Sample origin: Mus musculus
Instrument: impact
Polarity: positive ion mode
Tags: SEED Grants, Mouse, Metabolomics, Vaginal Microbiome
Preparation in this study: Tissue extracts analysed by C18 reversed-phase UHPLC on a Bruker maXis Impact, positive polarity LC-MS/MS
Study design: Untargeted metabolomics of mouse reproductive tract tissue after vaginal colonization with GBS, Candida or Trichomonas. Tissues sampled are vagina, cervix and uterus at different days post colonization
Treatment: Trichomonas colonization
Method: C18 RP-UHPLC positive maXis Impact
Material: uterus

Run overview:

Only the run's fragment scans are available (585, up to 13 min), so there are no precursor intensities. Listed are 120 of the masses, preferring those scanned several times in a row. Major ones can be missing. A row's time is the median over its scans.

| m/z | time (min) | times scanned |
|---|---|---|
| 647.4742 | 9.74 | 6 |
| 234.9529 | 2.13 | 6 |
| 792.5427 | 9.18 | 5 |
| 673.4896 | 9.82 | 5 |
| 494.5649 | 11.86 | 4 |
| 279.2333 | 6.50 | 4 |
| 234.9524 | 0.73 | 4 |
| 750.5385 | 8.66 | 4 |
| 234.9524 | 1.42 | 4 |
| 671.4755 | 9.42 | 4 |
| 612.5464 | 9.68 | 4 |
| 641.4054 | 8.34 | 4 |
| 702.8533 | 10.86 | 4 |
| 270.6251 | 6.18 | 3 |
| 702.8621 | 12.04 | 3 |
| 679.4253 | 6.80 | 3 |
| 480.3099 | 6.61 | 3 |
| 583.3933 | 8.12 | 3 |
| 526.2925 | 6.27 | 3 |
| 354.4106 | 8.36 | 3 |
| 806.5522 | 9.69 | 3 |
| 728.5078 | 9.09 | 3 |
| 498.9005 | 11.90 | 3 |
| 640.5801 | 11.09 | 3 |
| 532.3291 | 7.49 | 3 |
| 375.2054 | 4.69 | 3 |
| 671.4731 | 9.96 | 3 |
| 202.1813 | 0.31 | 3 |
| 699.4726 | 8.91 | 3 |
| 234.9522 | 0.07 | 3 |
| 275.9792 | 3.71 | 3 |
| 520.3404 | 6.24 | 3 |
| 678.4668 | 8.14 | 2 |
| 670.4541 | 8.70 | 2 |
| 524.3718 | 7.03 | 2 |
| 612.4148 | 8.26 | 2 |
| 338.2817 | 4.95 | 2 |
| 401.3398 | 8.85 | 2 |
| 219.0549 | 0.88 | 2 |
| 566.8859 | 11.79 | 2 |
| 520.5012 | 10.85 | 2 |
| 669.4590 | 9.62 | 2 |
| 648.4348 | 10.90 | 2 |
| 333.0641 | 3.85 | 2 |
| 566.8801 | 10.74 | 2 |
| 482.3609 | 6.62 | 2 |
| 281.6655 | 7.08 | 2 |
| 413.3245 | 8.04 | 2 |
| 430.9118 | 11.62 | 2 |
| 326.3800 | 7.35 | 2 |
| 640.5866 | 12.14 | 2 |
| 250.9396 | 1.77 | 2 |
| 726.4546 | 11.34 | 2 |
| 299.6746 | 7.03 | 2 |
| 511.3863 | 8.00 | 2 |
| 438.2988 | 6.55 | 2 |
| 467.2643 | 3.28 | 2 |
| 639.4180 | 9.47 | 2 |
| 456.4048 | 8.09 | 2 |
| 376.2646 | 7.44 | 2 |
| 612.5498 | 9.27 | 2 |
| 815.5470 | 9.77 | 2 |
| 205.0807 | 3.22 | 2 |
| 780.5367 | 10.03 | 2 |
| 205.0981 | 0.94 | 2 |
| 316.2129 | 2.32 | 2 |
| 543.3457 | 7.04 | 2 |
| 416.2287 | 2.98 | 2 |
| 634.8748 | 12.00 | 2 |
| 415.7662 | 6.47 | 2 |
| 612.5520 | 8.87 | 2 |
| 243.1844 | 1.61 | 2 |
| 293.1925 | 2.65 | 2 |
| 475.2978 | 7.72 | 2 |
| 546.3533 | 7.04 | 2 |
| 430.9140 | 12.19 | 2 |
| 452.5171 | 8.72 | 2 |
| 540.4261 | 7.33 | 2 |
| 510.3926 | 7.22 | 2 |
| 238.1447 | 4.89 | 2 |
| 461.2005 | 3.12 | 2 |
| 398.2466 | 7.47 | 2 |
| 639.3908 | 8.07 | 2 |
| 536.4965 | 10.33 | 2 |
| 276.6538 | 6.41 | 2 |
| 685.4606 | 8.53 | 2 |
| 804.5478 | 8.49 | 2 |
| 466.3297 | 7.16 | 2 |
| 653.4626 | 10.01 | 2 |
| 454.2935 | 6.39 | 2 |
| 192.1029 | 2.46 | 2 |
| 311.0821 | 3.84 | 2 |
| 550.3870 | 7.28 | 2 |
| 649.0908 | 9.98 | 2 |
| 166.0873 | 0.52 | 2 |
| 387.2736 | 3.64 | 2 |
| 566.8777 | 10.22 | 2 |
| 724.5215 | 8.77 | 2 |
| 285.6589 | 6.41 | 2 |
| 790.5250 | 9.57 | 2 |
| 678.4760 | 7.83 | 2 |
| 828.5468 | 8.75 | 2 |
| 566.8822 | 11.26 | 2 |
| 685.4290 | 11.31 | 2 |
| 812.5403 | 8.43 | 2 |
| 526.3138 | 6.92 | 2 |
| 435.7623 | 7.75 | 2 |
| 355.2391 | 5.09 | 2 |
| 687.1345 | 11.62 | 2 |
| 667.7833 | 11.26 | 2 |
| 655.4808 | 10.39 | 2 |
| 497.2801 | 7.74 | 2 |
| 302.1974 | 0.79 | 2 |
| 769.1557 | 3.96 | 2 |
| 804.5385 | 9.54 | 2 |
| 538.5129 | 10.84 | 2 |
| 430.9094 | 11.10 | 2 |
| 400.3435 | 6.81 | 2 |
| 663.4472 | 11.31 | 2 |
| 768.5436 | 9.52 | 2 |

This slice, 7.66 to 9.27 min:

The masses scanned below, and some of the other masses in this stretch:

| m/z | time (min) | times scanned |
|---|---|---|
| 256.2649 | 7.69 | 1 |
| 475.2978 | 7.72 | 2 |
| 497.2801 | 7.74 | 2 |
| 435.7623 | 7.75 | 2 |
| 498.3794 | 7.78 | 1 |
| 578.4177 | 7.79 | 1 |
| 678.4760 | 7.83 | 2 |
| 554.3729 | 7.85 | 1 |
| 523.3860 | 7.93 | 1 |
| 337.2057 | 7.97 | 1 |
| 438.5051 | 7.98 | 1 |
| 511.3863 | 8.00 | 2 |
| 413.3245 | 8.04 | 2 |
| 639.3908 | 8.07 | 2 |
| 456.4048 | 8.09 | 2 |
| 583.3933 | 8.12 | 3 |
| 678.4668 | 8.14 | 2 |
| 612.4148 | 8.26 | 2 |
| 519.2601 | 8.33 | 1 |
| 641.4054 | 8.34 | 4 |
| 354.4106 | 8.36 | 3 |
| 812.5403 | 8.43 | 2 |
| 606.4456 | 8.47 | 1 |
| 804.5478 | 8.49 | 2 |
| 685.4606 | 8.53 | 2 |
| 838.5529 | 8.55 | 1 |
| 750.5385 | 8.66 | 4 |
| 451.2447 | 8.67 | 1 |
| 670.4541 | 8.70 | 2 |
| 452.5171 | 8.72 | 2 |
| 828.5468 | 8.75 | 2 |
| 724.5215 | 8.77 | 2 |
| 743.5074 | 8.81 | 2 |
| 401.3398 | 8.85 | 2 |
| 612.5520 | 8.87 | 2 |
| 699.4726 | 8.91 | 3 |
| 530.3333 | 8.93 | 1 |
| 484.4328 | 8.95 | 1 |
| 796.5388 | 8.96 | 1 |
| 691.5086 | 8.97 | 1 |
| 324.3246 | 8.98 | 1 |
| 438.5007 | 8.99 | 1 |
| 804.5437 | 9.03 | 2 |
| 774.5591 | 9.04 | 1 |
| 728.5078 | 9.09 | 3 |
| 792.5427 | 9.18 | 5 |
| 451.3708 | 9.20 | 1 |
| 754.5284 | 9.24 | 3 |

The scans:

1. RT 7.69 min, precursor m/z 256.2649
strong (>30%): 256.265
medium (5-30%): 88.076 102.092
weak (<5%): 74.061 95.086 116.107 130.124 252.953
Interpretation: Likely Palmitamide, CCCCCCCCCCCCCCCC(N)=O or a close isomer (C16H33NO, [M+H]+). Class: Fatty Acyls.
Fragment ions:
74.061: C3H8NO+
88.076: C4H10NO+
95.086: C7H11+
102.092: C5H12NO+
116.107: C6H14NO+
256.265: precursor

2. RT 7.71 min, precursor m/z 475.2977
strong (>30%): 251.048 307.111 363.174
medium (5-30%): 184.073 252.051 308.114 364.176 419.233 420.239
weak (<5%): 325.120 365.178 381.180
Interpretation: Likely formula C28H43O4P ([M+H]+, ion C28H44O4P+). Class: Organic phosphoric acids and derivatives.
Fragment ions:
251.048: C12H12O4P+
307.111: C16H20O4P+
363.174: C20H28O4P+

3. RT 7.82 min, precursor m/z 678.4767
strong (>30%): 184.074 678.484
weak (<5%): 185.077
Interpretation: Likely formula C35H68NO9P ([M+H]+, ion C35H69NO9P+). Class: Glycerophospholipids.
Fragment ions:
184.074: C5H15NO4P+

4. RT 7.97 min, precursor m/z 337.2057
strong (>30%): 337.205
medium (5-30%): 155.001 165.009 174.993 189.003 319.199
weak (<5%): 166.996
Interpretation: Best ion formula, uncertain: C19H30ClN2O+. This scan alone may not settle the call.

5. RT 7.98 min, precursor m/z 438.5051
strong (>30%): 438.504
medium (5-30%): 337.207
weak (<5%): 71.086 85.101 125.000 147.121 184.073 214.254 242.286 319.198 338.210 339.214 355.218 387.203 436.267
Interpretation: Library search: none. Formula: undetermined. Fragments with one fitting formula: 85.101 C6H13+, 71.086 C5H11+.

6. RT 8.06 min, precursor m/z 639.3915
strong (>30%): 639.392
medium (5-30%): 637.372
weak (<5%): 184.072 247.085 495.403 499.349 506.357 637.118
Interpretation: Best ion formula, uncertain: C36H56NaO8+. This scan alone may not settle the call.

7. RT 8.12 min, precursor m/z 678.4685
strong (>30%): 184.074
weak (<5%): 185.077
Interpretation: Likely formula C35H68NO9P ([M+H]+, ion C35H69NO9P+). Class: Glycerophospholipids.
Fragment ions:
184.074: C5H15NO4P+

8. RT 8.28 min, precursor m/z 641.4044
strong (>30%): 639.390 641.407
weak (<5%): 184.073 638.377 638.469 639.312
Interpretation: Best ion formula, uncertain: C36H58NaO8+. This scan alone may not settle the call.

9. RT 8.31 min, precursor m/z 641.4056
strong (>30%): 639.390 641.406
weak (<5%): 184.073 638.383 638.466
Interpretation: Best ion formula, uncertain: C36H58NaO8+. This scan alone may not settle the call.

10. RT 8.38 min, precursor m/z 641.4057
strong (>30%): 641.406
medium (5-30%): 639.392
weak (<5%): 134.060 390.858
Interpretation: Best ion formula, uncertain: C36H58NaO8+. This scan alone may not settle the call.

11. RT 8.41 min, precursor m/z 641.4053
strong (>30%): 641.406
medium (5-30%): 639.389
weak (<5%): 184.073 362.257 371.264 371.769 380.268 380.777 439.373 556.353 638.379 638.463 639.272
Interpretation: Best ion formula, uncertain: C36H58NaO8+. This scan alone may not settle the call.

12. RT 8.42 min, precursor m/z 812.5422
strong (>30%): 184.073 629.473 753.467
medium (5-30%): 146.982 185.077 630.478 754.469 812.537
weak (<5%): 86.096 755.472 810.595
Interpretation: Best ion formula, uncertain: C42H80NNaO10P+. Class: Glycerophospholipids.
Fragment ions:
86.096: C5H12N+
146.982: C2H5NaO4P+
753.467: C39H71NaO10P+
812.537: precursor

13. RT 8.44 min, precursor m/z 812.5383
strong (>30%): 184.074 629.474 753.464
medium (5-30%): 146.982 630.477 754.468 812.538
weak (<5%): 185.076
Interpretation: Best ion formula, uncertain: C42H80NNaO10P+. Class: Glycerophospholipids.
Fragment ions:
146.982: C2H5NaO4P+
812.538: precursor

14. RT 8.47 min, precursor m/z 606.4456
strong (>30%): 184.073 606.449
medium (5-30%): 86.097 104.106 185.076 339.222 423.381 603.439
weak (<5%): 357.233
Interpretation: Likely the lipid LPC 24:1 (C32H64NO7P, [M+H]+).
Fragment ions:
86.097: C5H12N+
104.106: C5H14NO+
184.073: C5H15NO4P+
606.449: precursor

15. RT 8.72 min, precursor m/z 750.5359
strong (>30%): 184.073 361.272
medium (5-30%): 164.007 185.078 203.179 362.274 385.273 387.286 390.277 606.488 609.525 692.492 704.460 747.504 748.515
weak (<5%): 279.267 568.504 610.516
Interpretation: Best ion formula, uncertain: C41H78NNaO7P+. This ion alone may not settle the call.
Fragment ions:
279.267: C17H36NaO+
361.272: C21H38NaO3+
387.286: C23H40NaO3+

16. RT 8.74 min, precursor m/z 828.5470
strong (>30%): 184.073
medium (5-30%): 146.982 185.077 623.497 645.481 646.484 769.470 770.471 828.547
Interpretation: Best ion formula, uncertain: C46H80NNaO8P+. Class: Glycerophospholipids.
Fragment ions:
146.982: C2H5NaO4P+
770.471: C42H70NNaO8P+
828.547: precursor

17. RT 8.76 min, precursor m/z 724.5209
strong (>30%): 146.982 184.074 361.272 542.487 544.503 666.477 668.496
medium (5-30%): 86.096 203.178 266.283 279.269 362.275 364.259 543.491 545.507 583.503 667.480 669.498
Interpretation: Best ion formula, uncertain: C39H76NNaO7P+. This ion alone may not settle the call.
Fragment ions:
86.096: C5H12N+
146.982: C2H5NaO4P+
361.272: C21H38NaO3+

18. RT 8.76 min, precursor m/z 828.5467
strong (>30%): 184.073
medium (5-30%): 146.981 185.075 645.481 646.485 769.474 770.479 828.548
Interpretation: Best ion formula, uncertain: C46H80NNaO8P+.

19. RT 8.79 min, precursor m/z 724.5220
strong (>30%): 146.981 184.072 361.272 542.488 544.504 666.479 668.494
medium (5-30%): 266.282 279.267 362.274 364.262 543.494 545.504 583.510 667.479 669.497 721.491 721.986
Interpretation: Ion formula C41H75NO7P+; adduct and structure open.

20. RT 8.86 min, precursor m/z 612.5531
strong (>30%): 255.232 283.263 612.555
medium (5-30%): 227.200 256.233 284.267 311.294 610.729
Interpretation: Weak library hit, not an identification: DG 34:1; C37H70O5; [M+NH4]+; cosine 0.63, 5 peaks. Ranked ion formulas (unconfirmed): C37H74NO5+, score 0.16.

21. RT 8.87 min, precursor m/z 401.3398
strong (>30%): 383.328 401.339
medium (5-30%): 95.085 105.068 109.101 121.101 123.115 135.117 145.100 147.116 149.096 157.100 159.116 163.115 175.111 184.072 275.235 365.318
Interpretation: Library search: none. Ranked ion formulas (unconfirmed): C25H46NaO2+, score 0.09. Losses from the precursor: 2 H2O to 365.318. Fragments with one fitting formula: 135.117 C10H15+, 95.085 C7H11+.

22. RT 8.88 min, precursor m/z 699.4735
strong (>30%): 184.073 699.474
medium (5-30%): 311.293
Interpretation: Best ion formula, uncertain: C37H68N2O8P+.
Fragment ions:
184.073: C5H15NO4P+
699.474: precursor

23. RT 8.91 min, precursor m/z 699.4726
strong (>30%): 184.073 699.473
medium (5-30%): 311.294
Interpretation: Best ion formula, uncertain: C37H68N2O8P+.
Fragment ions:
311.294: C20H39O2+
699.473: precursor

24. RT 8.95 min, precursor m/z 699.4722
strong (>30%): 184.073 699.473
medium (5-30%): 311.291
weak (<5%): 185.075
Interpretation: Best ion formula, uncertain: C37H68N2O8P+.
Fragment ions:
184.073: C5H15NO4P+
699.473: precursor

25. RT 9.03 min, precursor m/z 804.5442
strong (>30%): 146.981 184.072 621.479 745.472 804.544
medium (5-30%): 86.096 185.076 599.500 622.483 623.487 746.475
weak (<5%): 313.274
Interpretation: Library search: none. Formula: undetermined. Losses from the precursor: C3H9N to 745.472. Fragments with one fitting formula: 86.096 C5H12N+.

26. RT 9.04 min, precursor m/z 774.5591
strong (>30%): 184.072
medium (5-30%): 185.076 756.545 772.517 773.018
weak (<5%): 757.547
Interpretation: Best ion formula, uncertain: C42H81NO9P+. Class: Glycerophospholipids. This scan alone may not settle the call.

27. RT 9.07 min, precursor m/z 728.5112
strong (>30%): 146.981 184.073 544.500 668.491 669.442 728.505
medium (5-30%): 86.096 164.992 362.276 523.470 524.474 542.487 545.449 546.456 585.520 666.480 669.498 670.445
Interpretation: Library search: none. Formula: undetermined. Losses from the precursor: C3H9N to 669.442, C2H4O2 to 668.491. Fragments with one fitting formula: 86.096 C5H12N+.

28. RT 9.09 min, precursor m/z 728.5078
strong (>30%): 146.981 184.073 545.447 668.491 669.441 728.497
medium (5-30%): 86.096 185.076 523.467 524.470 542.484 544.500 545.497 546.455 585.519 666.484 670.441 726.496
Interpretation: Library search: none. Formula: undetermined. Losses from the precursor: C2H4O2 to 668.491. Fragments with one fitting formula: 86.096 C5H12N+.

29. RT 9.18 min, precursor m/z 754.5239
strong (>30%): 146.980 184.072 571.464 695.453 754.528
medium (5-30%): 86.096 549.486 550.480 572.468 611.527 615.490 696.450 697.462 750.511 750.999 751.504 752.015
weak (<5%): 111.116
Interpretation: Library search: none. Formula: undetermined. Losses from the precursor: C3H9N to 695.453. Fragments with one fitting formula: 86.096 C5H12N+.

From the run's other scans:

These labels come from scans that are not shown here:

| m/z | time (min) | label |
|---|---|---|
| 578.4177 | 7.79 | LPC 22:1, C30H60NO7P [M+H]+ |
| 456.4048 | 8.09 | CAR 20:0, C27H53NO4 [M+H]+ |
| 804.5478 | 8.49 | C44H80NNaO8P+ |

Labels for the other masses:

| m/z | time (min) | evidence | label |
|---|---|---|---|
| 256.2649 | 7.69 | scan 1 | likely Palmitamide or an isomer, C16H33NO [M+H]+, usually a lab contaminant |
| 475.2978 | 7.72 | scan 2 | probably C28H43O4P [M+H]+ |
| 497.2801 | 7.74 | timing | probably [M+Na]+ of the molecule that gives 475.2978 (C28H43O4P) |
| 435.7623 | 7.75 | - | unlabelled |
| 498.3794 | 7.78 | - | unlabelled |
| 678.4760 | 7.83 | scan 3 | probably C35H68NO9P [M+H]+ |
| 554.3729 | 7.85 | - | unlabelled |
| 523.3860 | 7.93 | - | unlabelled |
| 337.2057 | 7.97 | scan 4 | tentatively C19H30ClN2O+ |
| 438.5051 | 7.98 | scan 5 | unlabelled |
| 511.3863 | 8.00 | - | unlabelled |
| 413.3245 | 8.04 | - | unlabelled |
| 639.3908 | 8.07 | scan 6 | tentatively C36H56NaO8+ |
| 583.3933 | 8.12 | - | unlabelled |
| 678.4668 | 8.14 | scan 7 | probably C35H68NO9P [M+H]+ |
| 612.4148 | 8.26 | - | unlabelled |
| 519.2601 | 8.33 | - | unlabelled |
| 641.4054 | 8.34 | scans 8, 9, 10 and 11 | tentatively C36H58NaO8+ |
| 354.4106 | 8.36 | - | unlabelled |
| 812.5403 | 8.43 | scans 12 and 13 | tentatively C42H80NNaO10P+ |
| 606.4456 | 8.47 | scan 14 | likely LPC 24:1, C32H64NO7P [M+H]+ |
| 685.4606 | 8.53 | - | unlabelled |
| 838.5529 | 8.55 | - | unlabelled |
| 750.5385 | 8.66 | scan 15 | tentatively C41H78NNaO7P+ |
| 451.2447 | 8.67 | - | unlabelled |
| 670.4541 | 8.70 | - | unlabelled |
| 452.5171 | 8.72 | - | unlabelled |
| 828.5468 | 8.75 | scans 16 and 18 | tentatively C46H80NNaO8P+ |
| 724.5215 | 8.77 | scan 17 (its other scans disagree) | tentatively C39H76NNaO7P+ |
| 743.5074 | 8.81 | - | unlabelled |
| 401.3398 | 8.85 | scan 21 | unlabelled |
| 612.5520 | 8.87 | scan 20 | unlabelled |
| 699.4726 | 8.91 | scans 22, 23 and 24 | tentatively C37H68N2O8P+ |
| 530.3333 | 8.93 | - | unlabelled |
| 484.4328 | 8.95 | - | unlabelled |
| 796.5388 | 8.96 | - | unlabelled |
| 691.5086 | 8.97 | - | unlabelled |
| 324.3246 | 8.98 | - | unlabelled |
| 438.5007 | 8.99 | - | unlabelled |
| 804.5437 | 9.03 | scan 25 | unlabelled |
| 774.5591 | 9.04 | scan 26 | tentatively C42H81NO9P+ |
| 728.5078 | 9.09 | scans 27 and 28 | unlabelled |
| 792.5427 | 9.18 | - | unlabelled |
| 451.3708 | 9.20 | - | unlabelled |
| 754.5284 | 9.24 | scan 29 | unlabelled |

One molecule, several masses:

- At 7.72 min, 2 masses probably come from one molecule, C28H43O4P: 475.2978 [M+H]+ and 497.2801 [M+Na]+.